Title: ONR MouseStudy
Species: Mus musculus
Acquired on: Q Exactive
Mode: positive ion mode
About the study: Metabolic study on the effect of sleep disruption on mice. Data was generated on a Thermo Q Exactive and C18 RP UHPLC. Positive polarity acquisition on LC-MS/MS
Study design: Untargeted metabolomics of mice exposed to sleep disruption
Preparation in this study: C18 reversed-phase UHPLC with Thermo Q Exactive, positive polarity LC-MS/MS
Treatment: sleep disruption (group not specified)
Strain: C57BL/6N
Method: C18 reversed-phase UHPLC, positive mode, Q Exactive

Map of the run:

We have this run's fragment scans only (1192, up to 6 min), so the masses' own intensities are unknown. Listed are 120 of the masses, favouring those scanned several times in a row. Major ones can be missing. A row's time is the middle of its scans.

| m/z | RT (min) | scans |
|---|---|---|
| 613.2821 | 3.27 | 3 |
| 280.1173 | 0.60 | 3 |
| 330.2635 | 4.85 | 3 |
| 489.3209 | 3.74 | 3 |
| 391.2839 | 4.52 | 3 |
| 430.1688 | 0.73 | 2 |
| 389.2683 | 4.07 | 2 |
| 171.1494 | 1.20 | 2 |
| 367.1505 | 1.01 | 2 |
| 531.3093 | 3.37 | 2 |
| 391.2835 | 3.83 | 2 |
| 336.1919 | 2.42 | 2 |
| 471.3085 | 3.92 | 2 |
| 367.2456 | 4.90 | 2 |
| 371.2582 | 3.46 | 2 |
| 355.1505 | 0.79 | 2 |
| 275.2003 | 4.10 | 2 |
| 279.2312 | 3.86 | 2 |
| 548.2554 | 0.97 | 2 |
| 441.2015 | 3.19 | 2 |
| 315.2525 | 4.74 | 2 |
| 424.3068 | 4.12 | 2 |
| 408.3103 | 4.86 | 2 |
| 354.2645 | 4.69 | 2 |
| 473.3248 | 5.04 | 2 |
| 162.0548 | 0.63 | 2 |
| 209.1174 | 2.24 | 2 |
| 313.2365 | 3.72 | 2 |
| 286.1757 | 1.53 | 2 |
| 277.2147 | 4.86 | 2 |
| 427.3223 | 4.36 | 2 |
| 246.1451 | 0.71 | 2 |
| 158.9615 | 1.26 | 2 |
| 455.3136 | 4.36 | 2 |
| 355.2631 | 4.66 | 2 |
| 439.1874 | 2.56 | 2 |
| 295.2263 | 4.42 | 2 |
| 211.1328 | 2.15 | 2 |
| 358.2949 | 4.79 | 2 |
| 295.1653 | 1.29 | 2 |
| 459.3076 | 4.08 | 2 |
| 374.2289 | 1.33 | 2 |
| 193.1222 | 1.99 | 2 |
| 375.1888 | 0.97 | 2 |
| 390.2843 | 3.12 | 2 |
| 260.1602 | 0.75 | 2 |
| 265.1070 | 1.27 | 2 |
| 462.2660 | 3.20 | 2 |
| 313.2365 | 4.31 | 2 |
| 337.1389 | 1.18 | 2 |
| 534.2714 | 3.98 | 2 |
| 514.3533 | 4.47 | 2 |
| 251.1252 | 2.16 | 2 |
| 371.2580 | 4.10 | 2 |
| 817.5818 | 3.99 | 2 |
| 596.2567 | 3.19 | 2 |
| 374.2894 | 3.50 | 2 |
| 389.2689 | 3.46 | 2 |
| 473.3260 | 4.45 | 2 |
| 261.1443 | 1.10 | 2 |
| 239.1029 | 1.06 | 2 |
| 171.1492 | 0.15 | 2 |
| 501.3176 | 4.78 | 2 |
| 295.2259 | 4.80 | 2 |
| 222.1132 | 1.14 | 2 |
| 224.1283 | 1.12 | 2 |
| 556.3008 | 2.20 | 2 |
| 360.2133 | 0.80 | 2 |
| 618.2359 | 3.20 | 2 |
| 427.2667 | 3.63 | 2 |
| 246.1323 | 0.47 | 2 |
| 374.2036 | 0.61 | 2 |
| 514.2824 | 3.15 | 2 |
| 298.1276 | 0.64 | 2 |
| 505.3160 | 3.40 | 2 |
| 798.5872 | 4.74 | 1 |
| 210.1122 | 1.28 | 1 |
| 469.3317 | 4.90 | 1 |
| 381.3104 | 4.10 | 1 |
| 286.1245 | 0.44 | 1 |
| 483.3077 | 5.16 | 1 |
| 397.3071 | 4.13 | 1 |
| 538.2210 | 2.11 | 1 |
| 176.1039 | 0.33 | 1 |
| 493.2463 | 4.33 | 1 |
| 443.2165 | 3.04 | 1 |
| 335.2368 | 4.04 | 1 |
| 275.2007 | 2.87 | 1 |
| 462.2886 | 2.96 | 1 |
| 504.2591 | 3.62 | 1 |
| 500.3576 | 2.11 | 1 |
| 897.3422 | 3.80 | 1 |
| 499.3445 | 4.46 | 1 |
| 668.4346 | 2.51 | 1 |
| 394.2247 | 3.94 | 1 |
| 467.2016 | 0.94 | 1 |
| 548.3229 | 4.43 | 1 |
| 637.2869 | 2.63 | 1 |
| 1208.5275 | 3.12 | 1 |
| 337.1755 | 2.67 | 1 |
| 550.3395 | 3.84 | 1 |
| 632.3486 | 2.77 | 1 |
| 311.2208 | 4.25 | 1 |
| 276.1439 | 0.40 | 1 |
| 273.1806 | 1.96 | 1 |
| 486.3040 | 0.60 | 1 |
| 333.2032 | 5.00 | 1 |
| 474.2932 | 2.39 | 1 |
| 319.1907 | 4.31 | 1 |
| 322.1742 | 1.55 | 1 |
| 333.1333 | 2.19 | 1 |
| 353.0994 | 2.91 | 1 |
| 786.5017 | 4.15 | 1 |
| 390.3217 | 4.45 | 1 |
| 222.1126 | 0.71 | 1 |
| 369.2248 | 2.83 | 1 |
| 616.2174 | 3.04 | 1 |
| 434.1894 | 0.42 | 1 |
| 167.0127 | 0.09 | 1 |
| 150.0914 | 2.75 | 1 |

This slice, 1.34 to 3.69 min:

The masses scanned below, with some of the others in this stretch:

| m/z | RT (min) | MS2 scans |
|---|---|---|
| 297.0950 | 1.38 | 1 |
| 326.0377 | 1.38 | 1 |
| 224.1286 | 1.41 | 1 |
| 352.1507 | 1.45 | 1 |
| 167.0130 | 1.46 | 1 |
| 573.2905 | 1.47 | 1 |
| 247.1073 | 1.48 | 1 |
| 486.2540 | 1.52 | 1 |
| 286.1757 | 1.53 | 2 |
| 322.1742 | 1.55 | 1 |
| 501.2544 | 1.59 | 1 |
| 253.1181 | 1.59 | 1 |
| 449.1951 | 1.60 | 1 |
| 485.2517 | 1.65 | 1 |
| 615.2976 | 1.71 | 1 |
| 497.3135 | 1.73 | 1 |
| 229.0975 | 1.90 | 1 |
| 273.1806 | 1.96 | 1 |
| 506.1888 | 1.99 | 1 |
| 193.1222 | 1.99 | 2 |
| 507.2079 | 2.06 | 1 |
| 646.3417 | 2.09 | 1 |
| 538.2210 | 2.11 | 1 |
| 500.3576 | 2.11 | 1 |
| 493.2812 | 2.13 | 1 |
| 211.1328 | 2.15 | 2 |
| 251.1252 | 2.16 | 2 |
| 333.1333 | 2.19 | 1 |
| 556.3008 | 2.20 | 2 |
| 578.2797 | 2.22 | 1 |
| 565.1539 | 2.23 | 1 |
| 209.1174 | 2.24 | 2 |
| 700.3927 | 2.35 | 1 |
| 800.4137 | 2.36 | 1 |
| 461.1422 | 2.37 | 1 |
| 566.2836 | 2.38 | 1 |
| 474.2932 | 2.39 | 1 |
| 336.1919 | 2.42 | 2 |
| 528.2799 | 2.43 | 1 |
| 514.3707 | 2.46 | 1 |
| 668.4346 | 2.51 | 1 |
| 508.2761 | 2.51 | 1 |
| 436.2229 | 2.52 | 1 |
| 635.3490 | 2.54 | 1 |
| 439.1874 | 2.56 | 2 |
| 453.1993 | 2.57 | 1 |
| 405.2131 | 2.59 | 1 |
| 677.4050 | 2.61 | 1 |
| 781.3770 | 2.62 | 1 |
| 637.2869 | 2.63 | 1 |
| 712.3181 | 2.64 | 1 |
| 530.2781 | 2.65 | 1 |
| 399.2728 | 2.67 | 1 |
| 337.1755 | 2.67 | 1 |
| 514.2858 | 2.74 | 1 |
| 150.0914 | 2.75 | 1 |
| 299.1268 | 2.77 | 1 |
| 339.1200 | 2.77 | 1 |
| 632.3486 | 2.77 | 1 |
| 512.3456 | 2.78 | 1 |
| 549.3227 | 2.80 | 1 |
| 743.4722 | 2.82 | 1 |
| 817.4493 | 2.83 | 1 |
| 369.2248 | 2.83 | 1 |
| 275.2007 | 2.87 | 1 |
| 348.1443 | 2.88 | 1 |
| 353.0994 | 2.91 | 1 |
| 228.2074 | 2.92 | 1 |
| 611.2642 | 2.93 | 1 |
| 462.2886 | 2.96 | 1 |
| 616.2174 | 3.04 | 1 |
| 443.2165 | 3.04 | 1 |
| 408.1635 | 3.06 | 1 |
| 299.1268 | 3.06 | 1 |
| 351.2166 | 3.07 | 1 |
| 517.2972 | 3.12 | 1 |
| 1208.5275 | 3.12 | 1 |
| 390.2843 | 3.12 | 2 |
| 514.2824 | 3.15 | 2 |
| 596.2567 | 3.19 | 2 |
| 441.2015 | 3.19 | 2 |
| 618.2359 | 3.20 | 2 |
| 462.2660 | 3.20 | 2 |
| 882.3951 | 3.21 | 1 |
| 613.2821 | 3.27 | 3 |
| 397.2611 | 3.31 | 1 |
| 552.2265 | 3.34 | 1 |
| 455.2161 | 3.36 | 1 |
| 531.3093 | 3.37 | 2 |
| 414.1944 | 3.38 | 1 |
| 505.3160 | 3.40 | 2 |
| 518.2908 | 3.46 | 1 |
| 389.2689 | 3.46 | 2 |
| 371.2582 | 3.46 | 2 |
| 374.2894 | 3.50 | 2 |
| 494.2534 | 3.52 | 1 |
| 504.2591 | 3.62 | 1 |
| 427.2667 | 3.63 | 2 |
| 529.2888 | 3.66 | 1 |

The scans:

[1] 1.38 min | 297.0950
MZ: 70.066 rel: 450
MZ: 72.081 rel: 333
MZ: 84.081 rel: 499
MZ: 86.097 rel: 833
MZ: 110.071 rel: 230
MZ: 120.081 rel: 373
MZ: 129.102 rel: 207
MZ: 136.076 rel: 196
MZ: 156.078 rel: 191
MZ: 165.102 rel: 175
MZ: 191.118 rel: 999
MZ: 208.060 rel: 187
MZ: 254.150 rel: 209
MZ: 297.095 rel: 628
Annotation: Low-mass fragments fit 120.081 C8H10N+, 86.097 C5H12N+, 84.081 C5H10N+, 72.081 C4H10N+, 70.066 C4H8N+. Formula: undetermined. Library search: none.

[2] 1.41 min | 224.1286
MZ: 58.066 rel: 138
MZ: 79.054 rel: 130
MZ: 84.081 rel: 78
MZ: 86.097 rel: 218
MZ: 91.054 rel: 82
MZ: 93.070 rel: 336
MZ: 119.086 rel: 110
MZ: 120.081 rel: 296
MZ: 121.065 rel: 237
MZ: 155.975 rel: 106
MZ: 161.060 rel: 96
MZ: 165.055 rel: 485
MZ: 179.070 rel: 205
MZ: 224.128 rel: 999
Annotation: Tentative composition C12H18NO3+.
Peak assignments:
58.066 = C3H8N+
79.054 = C6H7+
84.081 = C5H10N+
86.097 = C5H12N+
91.054 = C7H7+
93.070 = C7H9+
119.086 = C9H11+
120.081 = C8H10N+
121.065 = C8H9O+
161.060 = C10H9O2+
165.055 = C9H9O3+ (loss of C3H9N)
179.070 = C10H11O3+ (loss of C2H7N)
224.128 = precursor

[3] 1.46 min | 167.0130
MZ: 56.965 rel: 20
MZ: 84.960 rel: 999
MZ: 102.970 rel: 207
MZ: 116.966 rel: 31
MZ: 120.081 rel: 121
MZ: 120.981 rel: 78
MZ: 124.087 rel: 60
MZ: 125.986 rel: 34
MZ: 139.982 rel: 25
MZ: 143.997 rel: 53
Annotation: Reads as calcium adduct ion (CaC5H7N2O2+).

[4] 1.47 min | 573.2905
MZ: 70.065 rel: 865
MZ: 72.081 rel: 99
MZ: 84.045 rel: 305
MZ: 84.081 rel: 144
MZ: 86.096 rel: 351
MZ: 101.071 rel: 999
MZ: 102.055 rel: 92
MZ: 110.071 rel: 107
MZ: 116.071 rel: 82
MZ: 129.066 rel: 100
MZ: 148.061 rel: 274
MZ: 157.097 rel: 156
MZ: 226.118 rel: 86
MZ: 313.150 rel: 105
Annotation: Low-mass fragments fit 116.071 C5H10NO2+, 102.055 C4H8NO2+, 101.071 C4H9N2O+, 86.096 C5H12N+, 84.081 C5H10N+, 84.045 C4H6NO+, 72.081 C4H10N+, 70.065 C4H8N+. Formula: undetermined. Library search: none.

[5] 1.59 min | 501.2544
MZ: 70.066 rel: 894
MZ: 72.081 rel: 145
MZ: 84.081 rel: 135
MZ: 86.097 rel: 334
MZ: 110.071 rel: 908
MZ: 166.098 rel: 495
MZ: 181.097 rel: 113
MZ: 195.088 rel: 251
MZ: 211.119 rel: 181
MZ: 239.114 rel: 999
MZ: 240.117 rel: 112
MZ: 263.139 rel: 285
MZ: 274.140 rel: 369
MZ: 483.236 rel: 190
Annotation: Low-mass fragments fit 86.097 C5H12N+, 84.081 C5H10N+, 72.081 C4H10N+, 70.066 C4H8N+. Formula: undetermined. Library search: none.

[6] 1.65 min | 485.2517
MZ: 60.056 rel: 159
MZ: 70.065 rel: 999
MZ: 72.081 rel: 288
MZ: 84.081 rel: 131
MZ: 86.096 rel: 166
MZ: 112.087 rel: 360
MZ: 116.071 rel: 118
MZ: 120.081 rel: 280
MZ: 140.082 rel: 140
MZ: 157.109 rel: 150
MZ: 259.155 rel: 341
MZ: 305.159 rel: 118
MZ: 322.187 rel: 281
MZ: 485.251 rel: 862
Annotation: [M+H]+ of C24H32N6O5; probably Arg-Phe-Tyr, NC(N)=NCCCC(N)C(=O)NC(Cc1ccccc1)C(=O)NC(Cc1ccc(O)cc1)C(=O)O or a near isomer.
Peak assignments:
70.065 = C4H8N+
72.081 = C4H10N+
84.081 = C5H10N+
86.096 = C5H12N+
112.087 = C5H10N3+
116.071 = C5H10NO2+
120.081 = C8H10N+
140.082 = C6H10N3O+
157.109 = C6H13N4O+
305.159 = C15H21N4O3+
322.187 = C15H24N5O3+
485.251 = precursor

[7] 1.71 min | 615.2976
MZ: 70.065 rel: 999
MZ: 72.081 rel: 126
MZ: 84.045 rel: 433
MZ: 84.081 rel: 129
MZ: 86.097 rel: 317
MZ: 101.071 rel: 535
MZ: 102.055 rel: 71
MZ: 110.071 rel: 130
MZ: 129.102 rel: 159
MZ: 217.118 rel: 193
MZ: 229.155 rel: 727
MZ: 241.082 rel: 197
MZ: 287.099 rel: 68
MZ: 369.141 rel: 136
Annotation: Ion C26H43N6O11+, likely [M+H]+ of C26H42N6O11; structure open.
Peak assignments:
70.065 = C4H8N+
72.081 = C4H10N+
84.045 = C4H6NO+
84.081 = C5H10N+
86.097 = C5H12N+
101.071 = C4H9N2O+
102.055 = C4H8NO2+
110.071 = C5H8N3+
129.102 = C6H13N2O+
217.118 = C9H17N2O4+
229.155 = C11H21N2O3+

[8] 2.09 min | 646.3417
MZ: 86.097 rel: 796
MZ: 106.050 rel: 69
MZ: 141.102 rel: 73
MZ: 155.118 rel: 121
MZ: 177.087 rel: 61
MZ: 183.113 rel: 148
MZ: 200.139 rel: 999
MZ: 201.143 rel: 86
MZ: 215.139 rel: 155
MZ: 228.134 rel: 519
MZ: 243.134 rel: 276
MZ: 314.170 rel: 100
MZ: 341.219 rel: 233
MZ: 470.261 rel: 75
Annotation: Ion C27H48N7O11+, likely [M+H]+ of C27H47N7O11; structure open.
Peak assignments:
86.097 = C5H12N+
106.050 = C3H8NO3+
141.102 = C7H13N2O+
155.118 = C8H15N2O+
177.087 = C6H13N2O4+
183.113 = C9H15N2O2+
200.139 = C9H18N3O2+
215.139 = C10H19N2O3+
228.134 = C10H18N3O3+
314.170 = C14H24N3O5+

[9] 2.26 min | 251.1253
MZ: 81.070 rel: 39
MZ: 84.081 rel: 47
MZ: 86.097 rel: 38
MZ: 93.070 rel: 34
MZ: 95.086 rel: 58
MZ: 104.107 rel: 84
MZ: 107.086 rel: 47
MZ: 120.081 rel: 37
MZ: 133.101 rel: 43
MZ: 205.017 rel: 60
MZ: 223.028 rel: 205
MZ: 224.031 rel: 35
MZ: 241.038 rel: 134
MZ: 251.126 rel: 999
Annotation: Low-mass fragments fit 120.081 C8H10N+, 107.086 C8H11+, 104.107 C5H14NO+, 95.086 C7H11+, 93.070 C7H9+, 86.097 C5H12N+, 84.081 C5H10N+, 81.070 C6H9+. Formula: undetermined. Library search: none.

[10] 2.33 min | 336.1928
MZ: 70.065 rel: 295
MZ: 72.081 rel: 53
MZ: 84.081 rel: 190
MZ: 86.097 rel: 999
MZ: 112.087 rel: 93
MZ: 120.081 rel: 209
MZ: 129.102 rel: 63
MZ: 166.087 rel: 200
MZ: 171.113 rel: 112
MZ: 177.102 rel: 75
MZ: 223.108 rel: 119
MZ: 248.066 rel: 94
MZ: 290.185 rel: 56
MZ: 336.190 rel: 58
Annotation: [M+H]+ of C17H25N3O4; a weak lead is Leu-Gly-Phe, CC(C)CC(N)C(=O)NCC(=O)NC(Cc1ccccc1)C(=O)O or something close to it.
Peak assignments:
70.065 = C4H8N+
72.081 = C4H10N+
84.081 = C5H10N+
86.097 = C5H12N+
112.087 = C5H10N3+
120.081 = C8H10N+
129.102 = C6H13N2O+
166.087 = C9H12NO2+
171.113 = C8H15N2O2+
177.102 = C10H13N2O+
223.108 = C11H15N2O3+
290.185 = C16H24N3O2+ (loss of CH2O2)
336.190 = precursor
Candidates for C17H25N3O4 [M+H]+, with the chance of each:
Leu-Gly-Phe, CC(C)CC(N)C(=O)NCC(=O)NC(Cc1ccccc1)C(=O)O, p=0.14
Ile-Gly-Phe, CCC(C)C(N)C(=O)NCC(=O)NC(Cc1ccccc1)C(=O)O, p=0.06
Gly-Leu-Phe, CC(C)CC(NC(=O)CN)C(=O)NC(Cc1ccccc1)C(=O)O, p=0.05
not listed, p=0.75

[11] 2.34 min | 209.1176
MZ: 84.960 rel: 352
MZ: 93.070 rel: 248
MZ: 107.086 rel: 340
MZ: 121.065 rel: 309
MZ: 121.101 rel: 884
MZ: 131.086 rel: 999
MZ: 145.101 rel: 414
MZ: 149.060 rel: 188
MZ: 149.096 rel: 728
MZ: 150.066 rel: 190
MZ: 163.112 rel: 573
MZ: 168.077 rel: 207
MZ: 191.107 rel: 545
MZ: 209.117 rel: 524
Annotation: [M+H-H2O]+ of C12H18O4; a weak lead is 12-hydroxyjasmonic acid, O=C(O)CC1CCC(=O)C1CC=CCCO or something close to it.
Peak assignments:
93.070 = C7H9+
107.086 = C8H11+
121.065 = C8H9O+ (loss of C4H8O2)
121.101 = C9H13+ (loss of C3H4O3)
131.086 = C10H11+ (loss of C2H6O3)
145.101 = C11H13+ (loss of CH2O2 + H2O)
149.060 = C9H9O2+ (loss of C3H8O)
149.096 = C10H13O+ (loss of C2H4O2)
163.112 = C11H15O+ (loss of CH2O2)
191.107 = C12H15O2+ (loss of H2O)
209.117 = precursor
Candidates for C12H18O4 [M+H-H2O]+, with the chance of each:
12-hydroxyjasmonic acid, O=C(O)CC1CCC(=O)C1CC=CCCO, p=0.22
4'-hydroxyjasmonic acid, CC(O)C=CCC1C(=O)CCC1CC(=O)O, p=0.06
not listed, p=0.72

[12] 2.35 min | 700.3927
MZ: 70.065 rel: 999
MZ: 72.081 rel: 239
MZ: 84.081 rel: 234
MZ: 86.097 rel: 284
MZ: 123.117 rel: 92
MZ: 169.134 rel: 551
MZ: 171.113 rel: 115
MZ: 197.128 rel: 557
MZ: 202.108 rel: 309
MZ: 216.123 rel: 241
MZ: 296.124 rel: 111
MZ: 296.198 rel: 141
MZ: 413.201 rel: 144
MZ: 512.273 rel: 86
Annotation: Low-mass fragments fit 123.117 C9H15+, 86.097 C5H12N+, 84.081 C5H10N+, 72.081 C4H10N+, 70.065 C4H8N+. Formula: undetermined. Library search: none.

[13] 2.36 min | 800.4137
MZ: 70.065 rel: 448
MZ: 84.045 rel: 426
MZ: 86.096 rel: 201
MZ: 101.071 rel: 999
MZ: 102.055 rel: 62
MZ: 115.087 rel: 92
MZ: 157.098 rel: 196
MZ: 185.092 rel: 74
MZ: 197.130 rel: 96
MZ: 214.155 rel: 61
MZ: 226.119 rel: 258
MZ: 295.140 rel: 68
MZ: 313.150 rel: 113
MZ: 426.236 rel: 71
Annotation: Ion C34H58N9O13+, likely [M+H]+ of C34H57N9O13; structure open.
Peak assignments:
70.065 = C4H8N+
84.045 = C4H6NO+
86.096 = C5H12N+
101.071 = C4H9N2O+
102.055 = C4H8NO2+
115.087 = C5H11N2O+
157.098 = C7H13N2O2+
185.092 = C8H13N2O3+
197.130 = C10H17N2O2+
214.155 = C10H20N3O2+
226.119 = C10H16N3O3+

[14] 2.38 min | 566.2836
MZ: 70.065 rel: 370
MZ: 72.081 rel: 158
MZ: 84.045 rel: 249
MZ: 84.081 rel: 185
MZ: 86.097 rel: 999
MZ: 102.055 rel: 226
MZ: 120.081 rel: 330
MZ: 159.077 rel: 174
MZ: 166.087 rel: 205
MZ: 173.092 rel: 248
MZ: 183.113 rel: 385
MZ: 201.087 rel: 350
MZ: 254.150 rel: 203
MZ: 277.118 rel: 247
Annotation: Low-mass fragments fit 173.092 C7H13N2O3+, 120.081 C8H10N+, 102.055 C4H8NO2+, 86.097 C5H12N+, 84.081 C5H10N+, 84.045 C4H6NO+, 72.081 C4H10N+, 70.065 C4H8N+. Formula: undetermined. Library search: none.

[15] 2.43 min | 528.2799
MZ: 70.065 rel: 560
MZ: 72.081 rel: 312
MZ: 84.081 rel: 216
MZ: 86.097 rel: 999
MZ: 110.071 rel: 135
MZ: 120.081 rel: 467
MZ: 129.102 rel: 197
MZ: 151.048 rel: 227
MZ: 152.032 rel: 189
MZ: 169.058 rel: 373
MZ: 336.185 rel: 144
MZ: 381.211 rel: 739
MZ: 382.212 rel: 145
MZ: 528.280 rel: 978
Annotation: Ion C25H39N5NaO6+, likely [M+Na]+ of C25H39N5O6; structure open.
Peak assignments:
70.065 = C4H8N+
72.081 = C4H10N+
84.081 = C5H10N+
86.097 = C5H12N+
110.071 = C5H8N3+
120.081 = C8H10N+
129.102 = C6H13N2O+
151.048 = C5H8N2NaO2+
152.032 = C5H7NNaO3+
169.058 = C5H10N2NaO3+
336.185 = C10H27N5NaO6+
528.280 = precursor

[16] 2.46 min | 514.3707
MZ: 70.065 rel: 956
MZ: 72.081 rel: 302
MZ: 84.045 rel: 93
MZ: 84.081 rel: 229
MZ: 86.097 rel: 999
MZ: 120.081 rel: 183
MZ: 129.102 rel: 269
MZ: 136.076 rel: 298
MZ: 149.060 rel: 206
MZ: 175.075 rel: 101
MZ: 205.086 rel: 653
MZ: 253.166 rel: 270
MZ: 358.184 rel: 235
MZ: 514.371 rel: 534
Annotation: Low-mass fragments fit 120.081 C8H10N+, 86.097 C5H12N+, 84.081 C5H10N+, 84.045 C4H6NO+, 72.081 C4H10N+, 70.065 C4H8N+. Formula: undetermined. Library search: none.

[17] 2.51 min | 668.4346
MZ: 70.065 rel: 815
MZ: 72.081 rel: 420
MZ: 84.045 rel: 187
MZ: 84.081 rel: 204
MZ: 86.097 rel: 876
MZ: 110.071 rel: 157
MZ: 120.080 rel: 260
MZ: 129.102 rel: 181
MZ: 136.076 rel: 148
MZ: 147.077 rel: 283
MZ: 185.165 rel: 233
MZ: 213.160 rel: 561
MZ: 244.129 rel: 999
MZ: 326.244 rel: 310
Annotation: Tentative composition C32H58N7O8+.
Peak assignments:
70.065 = C4H8N+
72.081 = C4H10N+
84.045 = C4H6NO+
84.081 = C5H10N+
86.097 = C5H12N+
110.071 = C5H8N3+
120.080 = C8H10N+
129.102 = C6H13N2O+
136.076 = C8H10NO+
147.077 = C5H11N2O3+
185.165 = C10H21N2O+
213.160 = C11H21N2O2+
326.244 = C17H32N3O3+

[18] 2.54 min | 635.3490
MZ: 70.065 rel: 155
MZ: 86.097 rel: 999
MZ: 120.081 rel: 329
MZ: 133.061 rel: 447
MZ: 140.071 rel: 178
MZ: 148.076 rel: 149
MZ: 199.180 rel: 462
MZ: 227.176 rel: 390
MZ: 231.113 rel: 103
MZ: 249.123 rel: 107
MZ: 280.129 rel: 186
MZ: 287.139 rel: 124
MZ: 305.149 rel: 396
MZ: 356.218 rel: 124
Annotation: Low-mass fragments fit 120.081 C8H10N+, 86.097 C5H12N+, 70.065 C4H8N+. Formula: undetermined. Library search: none.

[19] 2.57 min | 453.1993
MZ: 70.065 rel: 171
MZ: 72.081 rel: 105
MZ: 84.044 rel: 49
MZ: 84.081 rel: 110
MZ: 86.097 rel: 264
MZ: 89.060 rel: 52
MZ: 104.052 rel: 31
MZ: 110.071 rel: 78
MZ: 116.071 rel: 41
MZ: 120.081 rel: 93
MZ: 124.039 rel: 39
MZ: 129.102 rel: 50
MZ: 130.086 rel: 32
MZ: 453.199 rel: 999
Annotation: Ion C23H30N2NaO6+, likely [M+Na]+ of C23H30N2O6; structure open. Another ion of the same compound would help confirm this.
Peak assignments:
70.065 = C4H8N+
72.081 = C4H10N+
84.044 = C4H6NO+
84.081 = C5H10N+
86.097 = C5H12N+
116.071 = C5H10NO2+
120.081 = C8H10N+
124.039 = C6H6NO2+
129.102 = C6H13N2O+
130.086 = C6H12NO2+
453.199 = precursor

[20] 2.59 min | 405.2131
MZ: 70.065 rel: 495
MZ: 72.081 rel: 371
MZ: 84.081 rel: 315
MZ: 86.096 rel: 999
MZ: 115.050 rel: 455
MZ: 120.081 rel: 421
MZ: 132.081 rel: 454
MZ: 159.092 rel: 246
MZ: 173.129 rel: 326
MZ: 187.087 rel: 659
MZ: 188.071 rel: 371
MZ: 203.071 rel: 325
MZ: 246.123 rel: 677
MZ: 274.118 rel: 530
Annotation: Ion C20H29N4O5+, likely [M+H]+ of C20H28N4O5; structure open.
Peak assignments:
70.065 = C4H8N+
72.081 = C4H10N+
84.081 = C5H10N+
86.096 = C5H12N+
115.050 = C4H7N2O2+
120.081 = C8H10N+
132.081 = C9H10N+
159.092 = C10H11N2+
173.129 = C8H17N2O2+
187.087 = C11H11N2O+
188.071 = C11H10NO2+
203.071 = C12H11O3+
246.123 = C13H16N3O2+
274.118 = C14H16N3O3+
Candidates for C20H28N4O5 [M+H]+, with the chance of each:
CCC(C)C(NC(=O)C(Cc1c[nH]c2ccccc12)NC(=O)C(N)CO)C(=O)O, p=0.22
CC(C)CC(NC(=O)C(Cc1c[nH]c2ccccc12)NC(=O)C(N)CO)C(=O)O, p=0.09
not listed, p=0.69

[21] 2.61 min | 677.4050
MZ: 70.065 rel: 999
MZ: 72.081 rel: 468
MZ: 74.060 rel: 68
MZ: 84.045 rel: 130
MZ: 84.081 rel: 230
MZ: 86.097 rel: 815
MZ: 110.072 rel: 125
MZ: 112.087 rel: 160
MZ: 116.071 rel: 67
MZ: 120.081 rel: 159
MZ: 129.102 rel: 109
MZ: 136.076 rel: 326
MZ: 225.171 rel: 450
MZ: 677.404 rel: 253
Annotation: Low-mass fragments fit 120.081 C8H10N+, 116.071 C5H10NO2+, 112.087 C5H10N3+, 86.097 C5H12N+, 84.081 C5H10N+, 84.045 C4H6NO+, 74.060 C3H8NO+, 72.081 C4H10N+, 70.065 C4H8N+. Formula: undetermined. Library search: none.

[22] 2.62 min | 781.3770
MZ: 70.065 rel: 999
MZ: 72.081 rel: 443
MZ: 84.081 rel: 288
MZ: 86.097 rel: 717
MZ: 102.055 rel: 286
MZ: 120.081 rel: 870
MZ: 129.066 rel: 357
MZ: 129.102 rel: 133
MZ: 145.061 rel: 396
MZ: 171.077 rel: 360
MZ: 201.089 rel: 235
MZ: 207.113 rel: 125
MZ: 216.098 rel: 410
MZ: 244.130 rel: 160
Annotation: Low-mass fragments fit 145.061 C5H9N2O3+, 120.081 C8H10N+, 102.055 C4H8NO2+, 86.097 C5H12N+, 84.081 C5H10N+, 72.081 C4H10N+, 70.065 C4H8N+. Formula: undetermined. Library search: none.

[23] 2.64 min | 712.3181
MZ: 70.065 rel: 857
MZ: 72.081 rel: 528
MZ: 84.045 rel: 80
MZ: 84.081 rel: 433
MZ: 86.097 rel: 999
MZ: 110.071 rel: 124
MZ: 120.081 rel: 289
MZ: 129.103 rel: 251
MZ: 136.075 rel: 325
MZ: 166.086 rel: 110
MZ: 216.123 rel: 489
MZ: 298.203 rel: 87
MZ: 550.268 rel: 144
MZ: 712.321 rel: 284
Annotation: Ion C30H51N5NaO11S+, likely [M+Na]+ of C30H51N5O11S; structure open. Another ion of the same compound would help confirm this.
Peak assignments:
70.065 = C4H8N+
72.081 = C4H10N+
84.045 = C4H6NO+
84.081 = C5H10N+
86.097 = C5H12N+
110.071 = C5H8N3+
120.081 = C8H10N+
129.103 = C6H13N2O+
136.075 = C8H10NO+
166.086 = C9H12NO2+
712.321 = precursor

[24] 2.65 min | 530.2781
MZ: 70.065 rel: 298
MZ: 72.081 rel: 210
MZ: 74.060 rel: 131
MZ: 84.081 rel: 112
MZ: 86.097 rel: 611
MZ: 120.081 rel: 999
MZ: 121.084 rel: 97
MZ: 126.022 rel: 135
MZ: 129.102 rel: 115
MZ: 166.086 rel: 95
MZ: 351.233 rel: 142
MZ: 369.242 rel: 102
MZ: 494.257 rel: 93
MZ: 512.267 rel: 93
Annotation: Tentative composition C26H44NO8S+. This spectrum alone may not be enough to confirm it.
Peak assignments:
70.065 = C4H8N+
72.081 = C4H10N+
74.060 = C3H8NO+
84.081 = C5H10N+
86.097 = C5H12N+
120.081 = C8H10N+
126.022 = C2H8NO3S+
166.086 = C9H12NO2+
369.242 = C24H33O3+
494.257 = C26H40NO6S+ (loss of 2 H2O)
512.267 = C26H42NO7S+ (loss of H2O)

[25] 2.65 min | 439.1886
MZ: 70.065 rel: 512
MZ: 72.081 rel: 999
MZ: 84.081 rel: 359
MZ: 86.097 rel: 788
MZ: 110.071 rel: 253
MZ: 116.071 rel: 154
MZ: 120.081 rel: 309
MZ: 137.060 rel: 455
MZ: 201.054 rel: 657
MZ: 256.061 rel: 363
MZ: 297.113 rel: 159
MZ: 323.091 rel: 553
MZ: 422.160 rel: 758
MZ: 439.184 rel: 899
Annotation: Tentative composition C24H27N2O6+. This scan alone may not settle the call.
Peak assignments:
70.065 = C4H8N+
72.081 = C4H10N+
84.081 = C5H10N+
86.097 = C5H12N+
116.071 = C5H10NO2+
120.081 = C8H10N+
137.060 = C8H9O2+
201.054 = C12H9O3+
256.061 = C14H10NO4+
297.113 = C18H17O4+
323.091 = C19H15O5+
422.160 = C24H24NO6+ (loss of NH3)
439.184 = precursor

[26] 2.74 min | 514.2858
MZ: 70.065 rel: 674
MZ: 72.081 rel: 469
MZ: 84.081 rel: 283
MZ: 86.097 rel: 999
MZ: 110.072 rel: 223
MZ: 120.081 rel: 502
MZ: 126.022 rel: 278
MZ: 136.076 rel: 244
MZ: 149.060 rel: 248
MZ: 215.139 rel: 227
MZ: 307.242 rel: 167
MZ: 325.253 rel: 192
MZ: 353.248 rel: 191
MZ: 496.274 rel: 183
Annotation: Tentative composition C26H44NO7S+. This scan alone may not settle the call.
Peak assignments:
70.065 = C4H8N+
72.081 = C4H10N+
84.081 = C5H10N+
86.097 = C5H12N+
120.081 = C8H10N+
126.022 = C2H8NO3S+
136.076 = C8H10NO+
149.060 = C9H9O2+
307.242 = C23H31+
325.253 = C23H33O+
353.248 = C24H33O2+
496.274 = C26H42NO6S+ (loss of H2O)

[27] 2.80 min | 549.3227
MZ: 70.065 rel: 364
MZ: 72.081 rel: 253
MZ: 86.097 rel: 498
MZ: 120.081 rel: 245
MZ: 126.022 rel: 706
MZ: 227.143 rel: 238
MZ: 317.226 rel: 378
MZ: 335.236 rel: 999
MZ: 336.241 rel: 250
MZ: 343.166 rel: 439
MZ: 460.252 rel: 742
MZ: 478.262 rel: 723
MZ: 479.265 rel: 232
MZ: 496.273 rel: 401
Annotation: Low-mass fragments fit 120.081 C8H10N+, 86.097 C5H12N+, 72.081 C4H10N+, 70.065 C4H8N+. Formula: undetermined. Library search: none.

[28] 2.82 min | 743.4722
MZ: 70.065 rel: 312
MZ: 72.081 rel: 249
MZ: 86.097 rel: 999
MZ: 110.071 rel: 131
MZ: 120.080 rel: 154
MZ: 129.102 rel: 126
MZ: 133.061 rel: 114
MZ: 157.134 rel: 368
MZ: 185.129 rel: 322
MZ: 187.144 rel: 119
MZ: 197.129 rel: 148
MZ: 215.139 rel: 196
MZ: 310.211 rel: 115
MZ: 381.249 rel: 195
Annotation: Low-mass fragments fit 120.080 C8H10N+, 86.097 C5H12N+, 72.081 C4H10N+, 70.065 C4H8N+. Formula: undetermined. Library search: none.

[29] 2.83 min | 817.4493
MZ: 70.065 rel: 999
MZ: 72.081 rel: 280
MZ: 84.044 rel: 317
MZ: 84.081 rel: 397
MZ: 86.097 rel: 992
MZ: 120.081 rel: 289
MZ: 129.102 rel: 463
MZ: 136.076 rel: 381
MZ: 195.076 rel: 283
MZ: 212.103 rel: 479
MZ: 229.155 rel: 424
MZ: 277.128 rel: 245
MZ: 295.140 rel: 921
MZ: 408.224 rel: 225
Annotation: Tentative composition C39H61N8O11+.
Peak assignments:
70.065 = C4H8N+
72.081 = C4H10N+
84.044 = C4H6NO+
84.081 = C5H10N+
86.097 = C5H12N+
120.081 = C8H10N+
129.102 = C6H13N2O+
136.076 = C8H10NO+
195.076 = C9H11N2O3+
212.103 = C9H14N3O3+
229.155 = C11H21N2O3+

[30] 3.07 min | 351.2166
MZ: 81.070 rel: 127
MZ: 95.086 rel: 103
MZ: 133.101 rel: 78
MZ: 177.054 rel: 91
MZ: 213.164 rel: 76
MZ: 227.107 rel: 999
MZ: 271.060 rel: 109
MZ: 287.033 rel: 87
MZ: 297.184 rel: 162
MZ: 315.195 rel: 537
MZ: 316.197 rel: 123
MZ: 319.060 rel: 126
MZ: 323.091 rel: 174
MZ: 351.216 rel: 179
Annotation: Ion C20H31O5+, likely [M+H]+ of C20H30O5; structure open. Much of the strong signal is not assigned to this ion.

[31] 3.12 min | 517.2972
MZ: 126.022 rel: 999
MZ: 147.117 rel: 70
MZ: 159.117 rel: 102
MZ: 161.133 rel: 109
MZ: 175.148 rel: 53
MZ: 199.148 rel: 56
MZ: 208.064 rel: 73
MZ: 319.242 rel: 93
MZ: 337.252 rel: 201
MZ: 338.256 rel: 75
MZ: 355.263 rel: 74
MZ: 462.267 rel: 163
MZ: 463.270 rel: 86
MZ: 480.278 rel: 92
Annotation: Low-mass fragments fit 161.133 C12H17+, 159.117 C12H15+, 147.117 C11H15+. Formula: undetermined. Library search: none.

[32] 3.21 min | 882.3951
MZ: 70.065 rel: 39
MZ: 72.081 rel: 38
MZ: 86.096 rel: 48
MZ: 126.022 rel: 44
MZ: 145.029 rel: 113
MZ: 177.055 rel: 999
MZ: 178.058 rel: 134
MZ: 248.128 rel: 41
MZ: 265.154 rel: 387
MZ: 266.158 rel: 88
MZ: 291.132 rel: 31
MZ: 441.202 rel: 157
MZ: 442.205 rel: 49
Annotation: Tentative composition C48H57N4O12+. The selected precursor is its M+1 isotope peak.

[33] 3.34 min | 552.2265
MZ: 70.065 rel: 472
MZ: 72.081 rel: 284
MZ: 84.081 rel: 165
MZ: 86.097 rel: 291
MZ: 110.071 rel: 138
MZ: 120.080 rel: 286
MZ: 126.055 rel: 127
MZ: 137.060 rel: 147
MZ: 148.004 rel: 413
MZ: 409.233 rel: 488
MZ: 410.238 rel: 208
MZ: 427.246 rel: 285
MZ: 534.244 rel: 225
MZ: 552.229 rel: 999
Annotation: Low-mass fragments fit 126.055 C6H8NO2+, 120.080 C8H10N+, 86.097 C5H12N+, 84.081 C5H10N+, 72.081 C4H10N+, 70.065 C4H8N+. Formula: undetermined. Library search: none.

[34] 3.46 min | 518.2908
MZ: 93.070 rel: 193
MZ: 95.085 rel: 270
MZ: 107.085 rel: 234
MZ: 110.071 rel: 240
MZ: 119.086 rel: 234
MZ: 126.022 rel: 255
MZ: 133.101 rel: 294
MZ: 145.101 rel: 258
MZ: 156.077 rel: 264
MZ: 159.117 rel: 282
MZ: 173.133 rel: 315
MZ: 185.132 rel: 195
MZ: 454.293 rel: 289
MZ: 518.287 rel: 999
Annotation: Low-mass fragments fit 173.133 C13H17+, 159.117 C12H15+, 145.101 C11H13+, 133.101 C10H13+, 119.086 C9H11+, 110.071 C5H8N3+, 107.085 C8H11+, 95.085 C7H11+, 93.070 C7H9+. Formula: undetermined. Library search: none.

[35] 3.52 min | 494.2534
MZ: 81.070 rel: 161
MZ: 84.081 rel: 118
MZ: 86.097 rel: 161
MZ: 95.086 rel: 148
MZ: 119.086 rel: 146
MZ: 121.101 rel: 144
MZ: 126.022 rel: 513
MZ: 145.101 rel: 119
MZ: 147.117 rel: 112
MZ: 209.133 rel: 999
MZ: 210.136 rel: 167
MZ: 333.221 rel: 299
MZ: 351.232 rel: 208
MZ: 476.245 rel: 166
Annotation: Tentative composition C26H40NO6S+.
Peak assignments:
81.070 = C6H9+
84.081 = C5H10N+
86.097 = C5H12N+
95.086 = C7H11+
119.086 = C9H11+
121.101 = C9H13+
126.022 = C2H8NO3S+
145.101 = C11H13+
147.117 = C11H15+
209.133 = C16H17+
333.221 = C24H29O+
351.232 = C24H31O2+
476.245 = C26H38NO5S+ (loss of H2O)

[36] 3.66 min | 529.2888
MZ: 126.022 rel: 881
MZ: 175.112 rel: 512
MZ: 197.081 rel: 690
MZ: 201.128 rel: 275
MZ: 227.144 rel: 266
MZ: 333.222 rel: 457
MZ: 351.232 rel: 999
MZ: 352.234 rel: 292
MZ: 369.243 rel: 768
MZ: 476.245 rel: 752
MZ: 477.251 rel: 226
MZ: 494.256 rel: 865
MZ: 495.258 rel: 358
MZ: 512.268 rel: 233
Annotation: Formula: undetermined. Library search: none.

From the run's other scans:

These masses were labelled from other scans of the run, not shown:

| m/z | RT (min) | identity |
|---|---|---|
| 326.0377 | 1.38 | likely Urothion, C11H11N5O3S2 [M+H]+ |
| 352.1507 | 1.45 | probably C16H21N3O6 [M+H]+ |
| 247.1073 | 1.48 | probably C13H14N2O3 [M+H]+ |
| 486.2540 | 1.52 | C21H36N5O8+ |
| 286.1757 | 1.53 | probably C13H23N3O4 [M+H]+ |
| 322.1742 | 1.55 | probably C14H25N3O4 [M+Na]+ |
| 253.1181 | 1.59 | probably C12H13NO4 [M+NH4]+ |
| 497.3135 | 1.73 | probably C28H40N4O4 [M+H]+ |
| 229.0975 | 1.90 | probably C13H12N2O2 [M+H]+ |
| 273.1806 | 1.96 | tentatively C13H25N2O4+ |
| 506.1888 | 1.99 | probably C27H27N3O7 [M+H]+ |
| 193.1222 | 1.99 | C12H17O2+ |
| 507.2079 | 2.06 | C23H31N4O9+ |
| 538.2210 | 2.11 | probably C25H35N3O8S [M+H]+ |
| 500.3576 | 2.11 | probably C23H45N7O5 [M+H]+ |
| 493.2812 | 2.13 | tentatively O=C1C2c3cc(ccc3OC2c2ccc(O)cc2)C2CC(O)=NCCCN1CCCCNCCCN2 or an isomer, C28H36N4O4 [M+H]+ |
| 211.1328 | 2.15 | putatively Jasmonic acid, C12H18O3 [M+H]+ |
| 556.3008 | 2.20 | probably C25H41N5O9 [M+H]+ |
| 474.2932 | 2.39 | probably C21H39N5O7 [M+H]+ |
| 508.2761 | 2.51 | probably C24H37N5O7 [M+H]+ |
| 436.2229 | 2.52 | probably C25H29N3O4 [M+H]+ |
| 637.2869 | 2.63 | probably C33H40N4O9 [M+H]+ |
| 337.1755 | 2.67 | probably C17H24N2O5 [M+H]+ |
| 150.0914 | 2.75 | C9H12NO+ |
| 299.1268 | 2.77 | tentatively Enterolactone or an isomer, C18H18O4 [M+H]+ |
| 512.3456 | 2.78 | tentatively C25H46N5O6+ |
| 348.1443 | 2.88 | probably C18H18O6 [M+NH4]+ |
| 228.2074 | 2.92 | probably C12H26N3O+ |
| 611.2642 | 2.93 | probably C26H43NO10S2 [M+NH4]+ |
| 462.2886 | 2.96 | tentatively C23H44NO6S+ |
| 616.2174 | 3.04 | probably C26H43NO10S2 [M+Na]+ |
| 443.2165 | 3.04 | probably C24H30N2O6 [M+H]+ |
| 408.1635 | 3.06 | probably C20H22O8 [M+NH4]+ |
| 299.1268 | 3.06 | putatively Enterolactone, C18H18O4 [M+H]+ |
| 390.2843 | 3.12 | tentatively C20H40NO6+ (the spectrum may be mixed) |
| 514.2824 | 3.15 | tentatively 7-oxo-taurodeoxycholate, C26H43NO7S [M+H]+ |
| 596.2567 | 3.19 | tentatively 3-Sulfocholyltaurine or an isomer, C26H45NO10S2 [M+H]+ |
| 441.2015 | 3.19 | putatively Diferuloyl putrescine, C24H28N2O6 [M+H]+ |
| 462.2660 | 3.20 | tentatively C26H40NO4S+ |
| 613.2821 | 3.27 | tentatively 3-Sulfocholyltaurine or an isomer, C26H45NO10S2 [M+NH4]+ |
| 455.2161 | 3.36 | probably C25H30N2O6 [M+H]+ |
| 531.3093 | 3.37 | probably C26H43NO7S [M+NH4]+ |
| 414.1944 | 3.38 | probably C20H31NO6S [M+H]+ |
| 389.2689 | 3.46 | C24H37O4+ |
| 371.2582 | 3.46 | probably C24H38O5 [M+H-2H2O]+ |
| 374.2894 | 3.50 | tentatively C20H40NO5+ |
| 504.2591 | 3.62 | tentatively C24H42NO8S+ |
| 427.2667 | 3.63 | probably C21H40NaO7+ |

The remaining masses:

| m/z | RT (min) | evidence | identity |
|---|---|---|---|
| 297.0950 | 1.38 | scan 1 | unassigned |
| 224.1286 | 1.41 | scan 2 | tentatively C12H18NO3+ |
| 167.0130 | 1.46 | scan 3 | probably a calcium adduct ion |
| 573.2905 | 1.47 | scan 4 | unassigned |
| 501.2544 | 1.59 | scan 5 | unassigned |
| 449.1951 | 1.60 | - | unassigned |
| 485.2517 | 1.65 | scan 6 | likely Arg-Phe-Tyr or an isomer, C24H32N6O5 [M+H]+ |
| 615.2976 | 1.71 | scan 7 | probably C26H42N6O11 [M+H]+ |
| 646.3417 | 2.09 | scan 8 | probably C27H47N7O11 [M+H]+ |
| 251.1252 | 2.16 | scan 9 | unassigned |
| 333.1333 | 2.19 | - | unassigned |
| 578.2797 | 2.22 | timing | probably [M+Na]+ of the molecule that gives 556.3008 (C25H41N5O9) |
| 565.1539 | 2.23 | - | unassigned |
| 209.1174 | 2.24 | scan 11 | tentatively 12-hydroxyjasmonic acid or an isomer, C12H18O4 [M+H-H2O]+ |
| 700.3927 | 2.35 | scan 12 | unassigned |
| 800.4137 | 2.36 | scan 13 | probably C34H57N9O13 [M+H]+ |
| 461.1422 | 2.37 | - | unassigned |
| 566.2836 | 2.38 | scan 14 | unassigned |
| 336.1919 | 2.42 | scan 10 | tentatively Leu-Gly-Phe or an isomer, C17H25N3O4 [M+H]+ |
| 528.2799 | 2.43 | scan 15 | probably C25H39N5O6 [M+Na]+ |
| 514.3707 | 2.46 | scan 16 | unassigned |
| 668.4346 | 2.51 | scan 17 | tentatively C32H58N7O8+ |
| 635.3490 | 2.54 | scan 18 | unassigned |
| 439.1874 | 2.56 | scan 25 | tentatively C24H27N2O6+ |
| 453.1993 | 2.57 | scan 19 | probably C23H30N2O6 [M+Na]+ |
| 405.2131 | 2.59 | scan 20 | probably C20H28N4O5 [M+H]+ |
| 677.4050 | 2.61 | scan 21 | unassigned |
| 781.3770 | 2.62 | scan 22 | unassigned |
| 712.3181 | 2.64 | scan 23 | probably C30H51N5O11S [M+Na]+ |
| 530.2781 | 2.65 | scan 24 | tentatively C26H44NO8S+ |
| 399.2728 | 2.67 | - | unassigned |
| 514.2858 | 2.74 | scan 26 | tentatively C26H44NO7S+ |
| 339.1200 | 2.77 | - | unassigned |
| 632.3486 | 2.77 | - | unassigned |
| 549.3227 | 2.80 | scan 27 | unassigned |
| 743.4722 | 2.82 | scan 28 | unassigned |
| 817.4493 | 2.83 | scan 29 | tentatively C39H61N8O11+ |
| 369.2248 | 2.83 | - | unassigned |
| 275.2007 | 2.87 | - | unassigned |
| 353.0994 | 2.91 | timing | probably [M+Na]+ of the molecule that gives 348.1443 (C18H18O6) |
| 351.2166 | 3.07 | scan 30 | probably C20H30O5 [M+H]+ (the spectrum may be mixed) |
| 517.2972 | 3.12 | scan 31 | unassigned |
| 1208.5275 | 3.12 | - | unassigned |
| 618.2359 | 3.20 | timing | probably [M+Na]+ of the molecule that gives 596.2567 (tentatively 3-Sulfocholyltaurine or an isomer) |
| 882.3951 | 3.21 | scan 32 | perhaps an isotope peak of C48H57N4O12+ |
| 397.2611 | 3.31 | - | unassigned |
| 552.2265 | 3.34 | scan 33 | unassigned |
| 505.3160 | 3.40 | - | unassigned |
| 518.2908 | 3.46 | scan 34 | unassigned |
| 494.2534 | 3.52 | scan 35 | tentatively C26H40NO6S+ |
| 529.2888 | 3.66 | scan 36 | unassigned |

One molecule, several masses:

- At 2.20 min, 2 masses probably come from one molecule, C25H41N5O9: 556.3008 [M+H]+ and 578.2797 [M+Na]+.
- At 2.88 min, 2 masses probably come from one molecule, C18H18O6: 348.1443 [M+NH4]+ and 353.0994 [M+Na]+.
- At 3.19 min, 2 masses probably come from one molecule, tentatively 3-Sulfocholyltaurine or an isomer (C26H45NO10S2): 596.2567 [M+H]+ and 618.2359 [M+Na]+.